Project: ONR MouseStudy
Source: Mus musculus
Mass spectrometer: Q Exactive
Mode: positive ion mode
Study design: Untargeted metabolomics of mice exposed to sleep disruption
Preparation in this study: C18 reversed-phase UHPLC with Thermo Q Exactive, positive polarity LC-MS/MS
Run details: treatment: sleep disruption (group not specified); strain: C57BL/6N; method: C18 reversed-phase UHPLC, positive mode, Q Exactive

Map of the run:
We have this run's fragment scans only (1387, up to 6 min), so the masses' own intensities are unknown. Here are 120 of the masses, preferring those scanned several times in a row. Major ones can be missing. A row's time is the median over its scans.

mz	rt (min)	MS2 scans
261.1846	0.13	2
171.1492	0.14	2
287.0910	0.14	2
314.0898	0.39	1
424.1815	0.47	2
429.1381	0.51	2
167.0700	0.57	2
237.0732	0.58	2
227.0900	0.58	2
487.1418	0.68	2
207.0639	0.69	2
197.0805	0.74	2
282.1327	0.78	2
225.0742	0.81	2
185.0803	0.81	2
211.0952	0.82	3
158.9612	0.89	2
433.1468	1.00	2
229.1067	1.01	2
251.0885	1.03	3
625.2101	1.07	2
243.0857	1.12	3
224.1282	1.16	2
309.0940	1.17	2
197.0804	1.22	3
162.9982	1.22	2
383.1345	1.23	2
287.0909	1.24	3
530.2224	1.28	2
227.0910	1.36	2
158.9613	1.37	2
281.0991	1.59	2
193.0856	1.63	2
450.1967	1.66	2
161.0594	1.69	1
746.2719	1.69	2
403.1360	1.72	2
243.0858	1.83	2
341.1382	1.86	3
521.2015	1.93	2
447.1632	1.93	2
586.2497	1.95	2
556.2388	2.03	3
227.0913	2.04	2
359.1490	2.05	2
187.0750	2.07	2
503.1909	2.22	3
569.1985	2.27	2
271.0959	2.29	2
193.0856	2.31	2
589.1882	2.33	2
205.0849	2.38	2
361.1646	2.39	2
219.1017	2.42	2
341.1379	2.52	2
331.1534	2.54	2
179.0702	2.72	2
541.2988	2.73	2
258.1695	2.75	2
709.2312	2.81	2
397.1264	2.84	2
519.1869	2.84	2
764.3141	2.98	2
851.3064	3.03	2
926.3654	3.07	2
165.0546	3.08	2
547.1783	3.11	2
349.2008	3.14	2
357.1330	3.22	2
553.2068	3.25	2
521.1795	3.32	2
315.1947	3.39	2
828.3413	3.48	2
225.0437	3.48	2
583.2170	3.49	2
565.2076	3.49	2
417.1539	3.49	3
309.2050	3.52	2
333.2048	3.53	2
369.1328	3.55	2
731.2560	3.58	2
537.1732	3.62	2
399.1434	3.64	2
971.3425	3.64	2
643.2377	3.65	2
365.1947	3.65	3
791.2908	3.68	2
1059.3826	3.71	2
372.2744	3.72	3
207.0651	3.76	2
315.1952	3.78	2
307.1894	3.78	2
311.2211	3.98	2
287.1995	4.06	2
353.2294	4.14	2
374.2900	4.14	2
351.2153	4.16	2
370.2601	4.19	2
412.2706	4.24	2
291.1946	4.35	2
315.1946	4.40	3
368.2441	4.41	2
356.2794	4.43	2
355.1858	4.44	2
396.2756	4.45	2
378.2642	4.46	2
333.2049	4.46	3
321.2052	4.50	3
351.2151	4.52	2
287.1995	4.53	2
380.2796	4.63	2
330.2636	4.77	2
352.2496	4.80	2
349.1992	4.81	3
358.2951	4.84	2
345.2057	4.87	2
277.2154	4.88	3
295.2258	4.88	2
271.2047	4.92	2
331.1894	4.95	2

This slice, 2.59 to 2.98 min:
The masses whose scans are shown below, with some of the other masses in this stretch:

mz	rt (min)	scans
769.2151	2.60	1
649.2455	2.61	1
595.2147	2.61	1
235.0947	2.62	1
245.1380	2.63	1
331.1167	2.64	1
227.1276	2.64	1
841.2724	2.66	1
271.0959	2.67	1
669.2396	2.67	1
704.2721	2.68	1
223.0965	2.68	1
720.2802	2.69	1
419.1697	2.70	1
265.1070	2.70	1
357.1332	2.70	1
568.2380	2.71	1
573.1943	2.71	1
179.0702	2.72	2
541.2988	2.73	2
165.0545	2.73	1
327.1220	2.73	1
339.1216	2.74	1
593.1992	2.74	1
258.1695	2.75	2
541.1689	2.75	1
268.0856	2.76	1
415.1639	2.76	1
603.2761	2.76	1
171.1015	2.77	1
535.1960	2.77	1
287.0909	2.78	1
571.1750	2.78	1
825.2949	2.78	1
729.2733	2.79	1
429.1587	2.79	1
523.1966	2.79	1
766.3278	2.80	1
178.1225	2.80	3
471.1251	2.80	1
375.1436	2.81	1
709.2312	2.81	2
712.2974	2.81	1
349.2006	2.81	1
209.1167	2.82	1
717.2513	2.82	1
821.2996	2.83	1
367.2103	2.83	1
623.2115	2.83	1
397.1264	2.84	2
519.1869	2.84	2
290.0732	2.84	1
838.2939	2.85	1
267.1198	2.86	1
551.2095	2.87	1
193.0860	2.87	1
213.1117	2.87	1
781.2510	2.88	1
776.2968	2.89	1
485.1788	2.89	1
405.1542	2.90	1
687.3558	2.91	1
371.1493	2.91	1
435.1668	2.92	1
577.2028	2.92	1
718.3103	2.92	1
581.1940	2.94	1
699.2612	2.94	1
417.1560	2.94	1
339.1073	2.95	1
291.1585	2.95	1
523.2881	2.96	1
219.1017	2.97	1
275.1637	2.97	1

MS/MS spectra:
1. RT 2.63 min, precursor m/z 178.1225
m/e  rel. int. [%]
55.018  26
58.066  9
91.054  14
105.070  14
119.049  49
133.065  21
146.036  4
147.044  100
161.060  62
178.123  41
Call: Composition C11H16NO+; not identified further.

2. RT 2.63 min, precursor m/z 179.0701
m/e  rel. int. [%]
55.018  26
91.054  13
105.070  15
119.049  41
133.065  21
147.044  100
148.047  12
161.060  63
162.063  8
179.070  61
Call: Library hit: Coniferyl aldehyde; C10H10O3; [M+H]+; COc1cc(C=CC=O)ccc1O. Belongs to Benzenoids > Phenols.
Peak formulas, by exact mass:
- 55.018 C3H3O+
- 91.054 C7H7+ benzyl/tropylium
- 105.070 C8H9+
- 119.049 C8H7O+
- 133.065 C9H9O+
- 147.044 C9H7O2+ coumaroyl acylium
- 161.060 C10H9O2+
- 179.070 C10H11O3+ (precursor)

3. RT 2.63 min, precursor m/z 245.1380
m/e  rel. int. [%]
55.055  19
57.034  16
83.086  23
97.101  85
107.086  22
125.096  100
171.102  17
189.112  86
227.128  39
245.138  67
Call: Composition C12H21O5+; not identified further. Estimated probability 1.00.
Peak formulas, by exact mass:
- 55.055 C4H7+
- 57.034 C3H5O+
- 83.086 C6H11+
- 97.101 C7H13+
- 107.086 C8H11+
- 125.096 C8H13O+
- 171.102 C9H15O3+
- 189.112 C9H17O4+
- 227.128 C12H19O4+
- 245.138 C12H21O5+ (precursor)

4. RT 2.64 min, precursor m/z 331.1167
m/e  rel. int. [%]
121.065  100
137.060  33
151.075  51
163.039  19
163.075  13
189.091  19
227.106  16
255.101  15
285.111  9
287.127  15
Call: Composition C18H19O6+; not identified further. Estimated probability 0.98.
Peak formulas, by exact mass:
- 121.065 C8H9O+
- 151.075 C9H11O2+
- 163.039 C9H7O3+
- 163.075 C10H11O2+
- 189.091 C12H13O2+
- 227.106 C15H15O2+
- 255.101 C16H15O3+
- 285.111 C17H17O4+
- 287.127 C17H19O4+

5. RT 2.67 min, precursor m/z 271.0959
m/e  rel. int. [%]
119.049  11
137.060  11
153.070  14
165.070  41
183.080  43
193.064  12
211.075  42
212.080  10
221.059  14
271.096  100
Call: [M+H]+ of C16H14O4; a weak lead is COc1cc(C=Cc2ccc(O)c(C=O)c2)ccc1O or something close to it. Estimated probability 0.50. Likely class: Stilbenes.
Possible structures for C16H14O4 [M+H]+ (probability):
- COc1cc(C=Cc2ccc(O)c(C=O)c2)ccc1O: 12%
- COc1cc(C=Cc2ccc(O)cc2)cc(C=O)c1O (in silico): 5%
- other: 83%
Peak formulas, by exact mass:
- 119.049 C8H7O+
- 153.070 C12H9+
- 165.070 C13H9+
- 183.080 C13H11O+
- 211.075 C14H11O2+
- 221.059 C15H9O2+
- 271.096 C16H15O4+ (precursor)

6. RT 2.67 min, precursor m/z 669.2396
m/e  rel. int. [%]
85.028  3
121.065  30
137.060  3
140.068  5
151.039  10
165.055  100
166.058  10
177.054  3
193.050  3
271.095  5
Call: Ion formula probably C31H41O16+. Estimated probability 0.81.
Peak formulas, by exact mass:
- 121.065 C8H9O+
- 151.039 C8H7O3+
- 165.055 C9H9O3+

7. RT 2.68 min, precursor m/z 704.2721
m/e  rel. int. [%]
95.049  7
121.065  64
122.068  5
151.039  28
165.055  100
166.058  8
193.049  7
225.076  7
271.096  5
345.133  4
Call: C31H42O17, [M+NH4]+: Nuezhenide or an isomer (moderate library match). CC=C1C(OC2OC(CO)C(O)C(O)C2O)OC=C(C(=O)OC)C1CC(=O)OCC1OC(OCCc2ccc(O)cc2)C(O)C(O)C1O The isomer Excelside b (CC=C1C(OC2OC(COC3OC(CO)C(O)C(O)C3O)C(O)C(O)C2O)OC=C(C(=O)OC)C1CC(=O)OCCc1ccc(O)cc1) fits about as well. Class: Lipids and lipid-like molecules > Saccharolipids.
Peak formulas, by exact mass:
- 95.049 C6H7O+
- 121.065 C8H9O+
- 151.039 C8H7O3+
- 165.055 C9H9O3+
- 193.049 C10H9O4+
- 225.076 C11H13O5+

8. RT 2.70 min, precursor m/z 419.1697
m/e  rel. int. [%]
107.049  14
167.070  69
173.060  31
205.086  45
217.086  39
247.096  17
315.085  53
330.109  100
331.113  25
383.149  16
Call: Level 3: C22H26O8 | [M+H]+ | syringaresinol or isomer | COc1cc(C2OCC3C(c4cc(OC)c(O)c(OC)c4)OCC23)cc(OC)c1O. Compound class: Lignans, neolignans and related compounds / Furanoid lignans.
Peak formulas, by exact mass:
- 107.049 C7H7O+
- 167.070 C9H11O3+
- 173.060 C11H9O2+
- 205.086 C12H13O3+
- 217.086 C13H13O3+
- 247.096 C14H15O4+
- 315.085 C17H15O6+
- 330.109 C18H18O6+•

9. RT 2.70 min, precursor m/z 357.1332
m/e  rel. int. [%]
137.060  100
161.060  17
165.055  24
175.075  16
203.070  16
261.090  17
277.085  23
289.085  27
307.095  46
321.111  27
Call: Composition C20H21O6+; not identified further. Possibly formed in the source. Estimated probability 1.00.
Peak formulas, by exact mass:
- 161.060 C10H9O2+
- 165.055 C9H9O3+
- 175.075 C11H11O2+
- 203.070 C12H11O3+
- 261.090 C18H13O2+
- 277.085 C18H13O3+
- 289.085 C19H13O3+
- 307.095 C19H15O4+
- 321.111 C20H17O4+

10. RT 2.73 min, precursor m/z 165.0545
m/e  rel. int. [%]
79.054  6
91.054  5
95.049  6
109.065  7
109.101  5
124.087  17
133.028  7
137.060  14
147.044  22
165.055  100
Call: Composition C9H9O3+; not identified further. Estimated probability 1.00.
Peak formulas, by exact mass:
- 79.054 C6H7+
- 91.054 C7H7+
- 95.049 C6H7O+
- 109.065 C7H9O+
- 133.028 C8H5O2+
- 147.044 C9H7O2+
- 165.055 C9H9O3+ (precursor)

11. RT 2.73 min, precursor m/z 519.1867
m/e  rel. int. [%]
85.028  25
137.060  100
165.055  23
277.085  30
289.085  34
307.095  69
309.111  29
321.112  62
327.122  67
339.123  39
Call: [M+H]+ of C26H30O11; a weak lead is COc1cc(C2Oc3c(OC)cc(C=CC=O)cc3C2COC2OC(CO)C(O)C(O)C2O)ccc1O or something close to it. Estimated probability 0.51. Likely class: 2-arylbenzofuran flavonoids.
Possible structures for C26H30O11 [M+H]+ (probability):
- COc1cc(C2Oc3c(OC)cc(C=CC=O)cc3C2COC2OC(CO)C(O)C(O)C2O)ccc1O: 20%
- other: 80%
Peak formulas, by exact mass:
- 85.028 C4H5O2+
- 165.055 C9H9O3+
- 277.085 C18H13O3+
- 307.095 C19H15O4+
- 309.111 C19H17O4+
- 321.112 C20H17O4+
- 327.122 C19H19O5+
- 339.123 C20H19O5+

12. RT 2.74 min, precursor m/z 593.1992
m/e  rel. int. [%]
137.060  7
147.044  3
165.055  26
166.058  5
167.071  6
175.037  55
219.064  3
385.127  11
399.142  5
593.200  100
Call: C30H34NaO11+; most likely C30H34O11 as [M+Na]+. No structure assigned. This scan alone may not settle the call. Estimated probability 0.79.
Peak formulas, by exact mass:
- 147.044 C9H7O2+
- 165.055 C9H9O3+
- 167.071 C9H11O3+
- 175.037 C8H8NaO3+
- 219.064 C10H12NaO4+
- 593.200 C30H34NaO11+ (precursor)

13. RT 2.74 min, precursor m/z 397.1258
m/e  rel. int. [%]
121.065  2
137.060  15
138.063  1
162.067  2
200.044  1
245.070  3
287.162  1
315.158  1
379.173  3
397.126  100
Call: Ion formula probably C20H22NaO7+. Estimated probability 0.83.
Possible structures for C20H22O7 [M+Na]+ (probability):
- Nortrachelogenin, COc1cc(CC2COC(=O)C2(O)Cc2ccc(O)c(OC)c2)ccc1O: 35%
- isohydroxymatairesinol, COc1cc(CC2C(=O)OC(c3ccc(O)c(OC)c3)C2CO)ccc1O: 8%
- COc1ccc(CC2COc3c(OC)c(O)c(C)c(OC)c3C2=O)c(O)c1: 7%
- other: 50%
Peak formulas, by exact mass:
- 121.065 C8H9O+
- 162.067 C10H10O2+•
- 397.126 C20H22NaO7+ (precursor)

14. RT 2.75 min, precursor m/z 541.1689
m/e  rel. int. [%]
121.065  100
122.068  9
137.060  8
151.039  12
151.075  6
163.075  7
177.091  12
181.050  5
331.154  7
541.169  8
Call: C26H30NaO11+; most likely C26H30O11 as [M+Na]+. No structure assigned. This ion alone may not settle the call. Estimated probability 0.73.
Peak formulas, by exact mass:
- 121.065 C8H9O+
- 151.039 C8H7O3+
- 151.075 C9H11O2+
- 163.075 C10H11O2+
- 177.091 C11H13O2+
- 181.050 C9H9O4+
- 331.154 C19H23O5+
- 541.169 C26H30NaO11+ (precursor)

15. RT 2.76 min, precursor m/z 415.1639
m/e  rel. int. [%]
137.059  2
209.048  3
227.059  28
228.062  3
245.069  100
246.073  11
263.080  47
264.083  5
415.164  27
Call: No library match. Formula candidates: C17H27N4O6S+, score 0.18.

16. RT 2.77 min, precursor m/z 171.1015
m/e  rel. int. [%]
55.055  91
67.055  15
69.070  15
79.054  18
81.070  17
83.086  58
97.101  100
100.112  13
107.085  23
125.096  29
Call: Composition C9H15O3+; not identified further. Estimated probability 1.00. Likely class: Lactones.
Peak formulas, by exact mass:
- 55.055 C4H7+
- 67.055 C5H7+
- 69.070 C5H9+
- 79.054 C6H7+
- 81.070 C6H9+
- 83.086 C6H11+
- 97.101 C7H13+
- 107.085 C8H11+
- 125.096 C8H13O+

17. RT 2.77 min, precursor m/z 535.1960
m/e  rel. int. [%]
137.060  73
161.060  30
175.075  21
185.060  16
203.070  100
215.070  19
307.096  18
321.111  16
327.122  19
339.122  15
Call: Ion formula probably C30H31O9+. Estimated probability 0.81.
Possible structures for C30H30O9 [M+H]+ (probability):
- COc1cc(C2Oc3c(OC)cc(C4Oc5c(OC)cc(C=CC=O)cc5C4CO)cc3C2CO)ccc1O: 20%
- other: 80%
Peak formulas, by exact mass:
- 161.060 C10H9O2+
- 175.075 C11H11O2+
- 185.060 C12H9O2+
- 203.070 C12H11O3+
- 215.070 C13H11O3+
- 307.096 C19H15O4+
- 321.111 C20H17O4+
- 327.122 C19H19O5+
- 339.122 C20H19O5+

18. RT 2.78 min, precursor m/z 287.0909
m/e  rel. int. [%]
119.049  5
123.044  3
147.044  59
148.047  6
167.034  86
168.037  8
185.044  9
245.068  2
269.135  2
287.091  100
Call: Level 2: Sakuranetin | C16H14O5 | [M+H]+ | COc1cc(O)c2c(c1)OC(c1ccc(O)cc1)CC2=O. Class: Flavonoids.
Peak formulas, by exact mass:
- 119.049 C8H7O+
- 123.044 C7H7O2+
- 147.044 C9H7O2+
- 167.034 C8H7O4+
- 287.091 C16H15O5+ (precursor)

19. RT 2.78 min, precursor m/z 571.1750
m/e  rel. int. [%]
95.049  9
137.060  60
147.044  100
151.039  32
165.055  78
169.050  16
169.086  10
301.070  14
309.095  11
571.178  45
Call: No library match. Formula candidates: C36H27O7+, score 0.54; C24H31N2O14+, score 0.13. Top candidate: [M+H]+ of C36H26O7. If C36H27O7+: fragments: 301.070 C16H13O6+, 169.086 C9H13O3+, 169.050 C8H9O4+, 165.055 C9H9O3+, 151.039 C8H7O3+, 147.044 C9H7O2+, 95.049 C6H7O+.

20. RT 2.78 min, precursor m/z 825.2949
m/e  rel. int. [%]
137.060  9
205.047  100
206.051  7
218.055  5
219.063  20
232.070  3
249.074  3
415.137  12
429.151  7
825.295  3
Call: Ion formula probably C40H50NaO17+. Estimated probability 0.51.
Peak formulas, by exact mass:
- 205.047 C9H10NaO4+
- 219.063 C10H12NaO4+
- 429.151 C21H26NaO8+
- 825.295 C40H50NaO17+ (precursor)

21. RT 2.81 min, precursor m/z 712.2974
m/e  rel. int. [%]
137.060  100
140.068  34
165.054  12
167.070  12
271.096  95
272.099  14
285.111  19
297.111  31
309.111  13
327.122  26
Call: C37H46NO13+; most likely C37H42O13 as [M+NH4]+. No structure assigned. Estimated probability 0.80.
Peak formulas, by exact mass:
- 165.054 C9H9O3+
- 167.070 C9H11O3+
- 271.096 C16H15O4+
- 285.111 C17H17O4+
- 297.111 C18H17O4+
- 309.111 C19H17O4+
- 327.122 C19H19O5+

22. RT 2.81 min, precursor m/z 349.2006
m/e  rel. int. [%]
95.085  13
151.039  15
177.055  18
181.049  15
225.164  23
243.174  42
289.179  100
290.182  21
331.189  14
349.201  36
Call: Composition C20H29O5+; not identified further. Estimated probability 1.00.
Peak formulas, by exact mass:
- 95.085 C7H11+
- 151.039 C8H7O3+
- 177.055 C10H9O3+
- 181.049 C9H9O4+
- 225.164 C17H21+
- 243.174 C17H23O+
- 289.179 C18H25O3+
- 331.189 C20H27O4+
- 349.201 C20H29O5+ (precursor)

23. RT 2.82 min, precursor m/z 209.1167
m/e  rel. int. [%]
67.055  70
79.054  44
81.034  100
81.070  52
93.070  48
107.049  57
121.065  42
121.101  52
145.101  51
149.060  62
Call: Composition C12H17O3+; not identified further. Estimated probability 1.00.
Peak formulas, by exact mass:
- 67.055 C5H7+
- 79.054 C6H7+
- 81.034 C5H5O+
- 81.070 C6H9+
- 93.070 C7H9+
- 107.049 C7H7O+
- 121.065 C8H9O+
- 121.101 C9H13+
- 145.101 C11H13+
- 149.060 C9H9O2+

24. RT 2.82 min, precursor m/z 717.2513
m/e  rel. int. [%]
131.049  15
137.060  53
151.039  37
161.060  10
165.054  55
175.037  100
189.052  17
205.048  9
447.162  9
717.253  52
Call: Elutes with scan 21, and together they fit one molecule, C37H42O13, as [M+NH4]+ there and [M+Na]+ here. So this ion is probably C37H42NaO13+.
Peak formulas, by exact mass:
- 131.049 C9H7O+
- 151.039 C8H7O3+
- 161.060 C10H9O2+
- 165.054 C9H9O3+
- 175.037 C8H8NaO3+
- 189.052 C9H10NaO3+
- 205.048 C9H10NaO4+
- 447.162 C21H28NaO9+
- 717.253 C37H42NaO13+ (precursor)

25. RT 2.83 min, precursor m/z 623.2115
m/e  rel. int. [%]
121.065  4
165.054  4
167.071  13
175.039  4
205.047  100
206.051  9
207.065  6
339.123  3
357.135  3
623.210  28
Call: C31H36NaO12+; most likely C31H36O12 as [M+Na]+. No structure assigned. Estimated probability 0.85.
Peak formulas, by exact mass:
- 167.071 C9H11O3+
- 205.047 C9H10NaO4+
- 207.065 C11H11O4+
- 623.210 C31H36NaO12+ (precursor)

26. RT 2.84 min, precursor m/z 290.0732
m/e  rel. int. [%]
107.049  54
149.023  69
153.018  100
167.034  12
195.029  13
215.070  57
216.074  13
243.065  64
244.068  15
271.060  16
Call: Reads as calcium adduct ion (CaC10H20NO4S+). Estimated probability 0.51.

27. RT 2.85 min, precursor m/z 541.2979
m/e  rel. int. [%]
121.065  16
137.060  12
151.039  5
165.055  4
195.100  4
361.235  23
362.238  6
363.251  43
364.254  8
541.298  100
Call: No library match. Formula: undetermined. Losses from the precursor: C6H12O6 to 361.235. Low-mass fragments fit 121.065 C8H9O+.

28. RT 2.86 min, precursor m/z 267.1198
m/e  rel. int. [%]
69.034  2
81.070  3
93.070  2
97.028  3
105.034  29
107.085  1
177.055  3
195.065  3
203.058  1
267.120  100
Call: C12H20NaO5+; most likely C12H20O5 as [M+Na]+. No structure assigned. This ion alone may not settle the call. Estimated probability 0.78.
Peak formulas, by exact mass:
- 69.034 C4H5O+
- 81.070 C6H9+
- 93.070 C7H9+
- 97.028 C5H5O2+
- 105.034 C7H5O+
- 107.085 C8H11+
- 267.120 C12H20NaO5+ (precursor)

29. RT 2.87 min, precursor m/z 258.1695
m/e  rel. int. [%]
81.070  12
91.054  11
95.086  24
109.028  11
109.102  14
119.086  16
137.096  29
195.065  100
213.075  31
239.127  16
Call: Composition C13H24NO4+; not identified further. This scan alone may not settle the call. Much of the strong signal is not assigned to this ion.

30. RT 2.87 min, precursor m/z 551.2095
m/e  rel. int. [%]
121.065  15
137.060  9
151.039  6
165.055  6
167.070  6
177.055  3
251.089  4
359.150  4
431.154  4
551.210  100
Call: Ion formula probably C25H36NaO12+. The call may need more than this one scan. Estimated probability 0.57.
Peak formulas, by exact mass:
- 121.065 C8H9O+
- 151.039 C8H7O3+
- 165.055 C9H9O3+
- 167.070 C9H11O3+
- 177.055 C10H9O3+
- 251.089 C11H16NaO5+
- 359.150 C20H23O6+
- 551.210 C25H36NaO12+ (precursor)

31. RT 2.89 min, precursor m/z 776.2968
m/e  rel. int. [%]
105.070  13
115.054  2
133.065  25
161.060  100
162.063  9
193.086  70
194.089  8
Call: Ion formula probably C34H50NO19+. Estimated probability 0.51.
Peak formulas, by exact mass:
- 105.070 C8H9+
- 133.065 C9H9O+
- 161.060 C10H9O2+
- 193.086 C11H13O3+

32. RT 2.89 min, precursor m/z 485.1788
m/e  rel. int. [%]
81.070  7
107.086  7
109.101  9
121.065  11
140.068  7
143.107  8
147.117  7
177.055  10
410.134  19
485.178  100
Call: C24H30NaO9+; most likely C24H30O9 as [M+Na]+. No structure assigned. This scan alone may not settle the call. Estimated probability 0.79.
Peak formulas, by exact mass:
- 81.070 C6H9+
- 107.086 C8H11+
- 109.101 C8H13+
- 121.065 C8H9O+
- 143.107 C8H15O2+
- 147.117 C11H15+
- 177.055 C10H9O3+
- 485.178 C24H30NaO9+ (precursor)

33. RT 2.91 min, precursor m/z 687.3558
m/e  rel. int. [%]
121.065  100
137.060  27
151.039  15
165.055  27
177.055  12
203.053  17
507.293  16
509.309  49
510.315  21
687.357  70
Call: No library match. Formula: undetermined. Losses from the precursor: C6H12O6 to 507.293. Low-mass fragments fit 121.065 C8H9O+.

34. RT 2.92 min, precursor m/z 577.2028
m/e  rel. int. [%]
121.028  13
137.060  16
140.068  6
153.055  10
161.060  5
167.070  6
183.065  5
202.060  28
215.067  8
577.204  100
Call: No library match. Formula: undetermined. Low-mass fragments fit 153.055 C8H9O3+.

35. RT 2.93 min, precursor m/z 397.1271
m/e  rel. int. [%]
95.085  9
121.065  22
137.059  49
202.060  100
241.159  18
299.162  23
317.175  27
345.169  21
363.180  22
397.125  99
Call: Ion formula probably C20H22NaO7+. This scan alone may not settle the call. Estimated probability 0.67.
Peak formulas, by exact mass:
- 95.085 C7H11+
- 121.065 C8H9O+
- 202.060 C10H11NaO3+•
- 241.159 C17H21O+
- 397.125 C20H22NaO7+ (precursor)

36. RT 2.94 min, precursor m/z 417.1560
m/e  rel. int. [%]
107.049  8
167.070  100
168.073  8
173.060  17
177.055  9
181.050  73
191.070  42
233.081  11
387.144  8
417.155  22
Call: Composition C22H25O8+; not identified further. Estimated probability 1.00. Likely class: Furanoid lignans.
Peak formulas, by exact mass:
- 107.049 C7H7O+
- 167.070 C9H11O3+
- 173.060 C11H9O2+
- 177.055 C10H9O3+
- 181.050 C9H9O4+
- 191.070 C11H11O3+
- 233.081 C13H13O4+
- 387.144 C21H23O7+
- 417.155 C22H25O8+ (precursor)

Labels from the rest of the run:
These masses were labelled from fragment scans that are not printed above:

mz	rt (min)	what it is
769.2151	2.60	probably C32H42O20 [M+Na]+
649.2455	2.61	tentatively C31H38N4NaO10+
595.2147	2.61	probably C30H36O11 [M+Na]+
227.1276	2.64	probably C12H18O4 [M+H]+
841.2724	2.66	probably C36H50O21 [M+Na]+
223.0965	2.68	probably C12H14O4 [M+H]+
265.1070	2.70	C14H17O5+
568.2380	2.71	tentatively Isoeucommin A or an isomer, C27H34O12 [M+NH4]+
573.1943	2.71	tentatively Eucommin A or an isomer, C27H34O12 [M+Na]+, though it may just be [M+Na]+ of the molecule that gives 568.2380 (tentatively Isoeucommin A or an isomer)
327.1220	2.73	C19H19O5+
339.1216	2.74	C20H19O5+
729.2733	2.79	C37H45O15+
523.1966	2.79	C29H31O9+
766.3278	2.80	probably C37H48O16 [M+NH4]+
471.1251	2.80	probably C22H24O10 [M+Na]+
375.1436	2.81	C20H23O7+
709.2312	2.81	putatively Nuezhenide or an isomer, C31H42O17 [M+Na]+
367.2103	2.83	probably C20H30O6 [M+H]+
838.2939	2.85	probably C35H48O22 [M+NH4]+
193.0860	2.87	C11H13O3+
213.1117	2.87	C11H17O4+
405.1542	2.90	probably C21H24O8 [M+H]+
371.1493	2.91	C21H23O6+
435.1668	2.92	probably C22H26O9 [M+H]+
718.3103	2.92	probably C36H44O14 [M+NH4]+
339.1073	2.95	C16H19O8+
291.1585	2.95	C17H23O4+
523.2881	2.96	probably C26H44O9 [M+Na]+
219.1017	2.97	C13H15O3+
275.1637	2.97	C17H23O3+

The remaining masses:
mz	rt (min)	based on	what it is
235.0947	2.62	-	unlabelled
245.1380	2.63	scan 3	C12H21O5+
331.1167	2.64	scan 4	C18H19O6+
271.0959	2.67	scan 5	tentatively COc1cc(C=Cc2ccc(O)c(C=O)c2)ccc1O or an isomer, C16H14O4 [M+H]+
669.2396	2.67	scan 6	tentatively C31H41O16+
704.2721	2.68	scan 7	tentatively Nuezhenide or an isomer, C31H42O17 [M+NH4]+
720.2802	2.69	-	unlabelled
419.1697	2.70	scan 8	tentatively syringaresinol or an isomer, C22H26O8 [M+H]+
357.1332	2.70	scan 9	C20H21O6+
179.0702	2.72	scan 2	putatively Coniferyl aldehyde, C10H10O3 [M+H]+
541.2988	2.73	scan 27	unlabelled
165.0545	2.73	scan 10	C9H9O3+
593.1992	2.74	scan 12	probably C30H34O11 [M+Na]+
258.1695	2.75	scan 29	probably C13H24NO4+ (the spectrum may be mixed)
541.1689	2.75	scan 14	probably C26H30O11 [M+Na]+
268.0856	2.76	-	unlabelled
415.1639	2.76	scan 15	unlabelled
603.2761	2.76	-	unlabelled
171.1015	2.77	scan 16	C9H15O3+
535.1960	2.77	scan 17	tentatively C30H31O9+
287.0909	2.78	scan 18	putatively Sakuranetin, C16H14O5 [M+H]+
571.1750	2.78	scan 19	unlabelled
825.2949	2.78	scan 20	tentatively C40H50NaO17+
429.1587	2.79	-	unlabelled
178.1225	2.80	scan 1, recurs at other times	probably C11H16NO+ (perhaps background, or a peak's tail)
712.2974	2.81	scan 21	probably C37H42O13 [M+NH4]+
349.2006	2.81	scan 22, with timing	probably [M+H-H2O]+ of the molecule that gives 367.2103 (C20H30O6)
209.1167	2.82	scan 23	C12H17O3+
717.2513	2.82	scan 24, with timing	probably [M+Na]+ of the molecule that gives 712.2974 (C37H42O13)
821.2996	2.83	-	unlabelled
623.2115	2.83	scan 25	probably C31H36O12 [M+Na]+
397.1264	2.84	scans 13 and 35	tentatively C20H22NaO7+
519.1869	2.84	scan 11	tentatively COc1cc(C2Oc3c(OC)cc(C=CC=O)cc3C2COC2OC(CO)C(O)C(O)C2O)ccc1O or an isomer, C26H30O11 [M+H]+
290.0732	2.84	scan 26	probably a calcium adduct ion
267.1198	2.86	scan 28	probably C12H20O5 [M+Na]+
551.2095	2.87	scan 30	tentatively C25H36NaO12+
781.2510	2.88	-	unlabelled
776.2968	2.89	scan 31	tentatively C34H50NO19+
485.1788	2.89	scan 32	probably C24H30O9 [M+Na]+
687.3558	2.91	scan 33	unlabelled
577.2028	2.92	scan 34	unlabelled
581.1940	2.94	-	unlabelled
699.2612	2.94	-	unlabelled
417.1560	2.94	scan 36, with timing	probably [M+H-H2O]+ of the molecule that gives 435.1668 (C22H26O9)

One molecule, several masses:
- At 2.81 min, 2 masses probably come from one molecule, C37H42O13: 712.2974 [M+NH4]+ and 717.2513 [M+Na]+.
- At 2.83 min, 2 masses probably come from one molecule, C20H30O6: 367.2103 [M+H]+ and 349.2006 [M+H-H2O]+.
- At 2.92 min, 2 masses probably come from one molecule, C22H26O9: 435.1668 [M+H]+ and 417.1560 [M+H-H2O]+.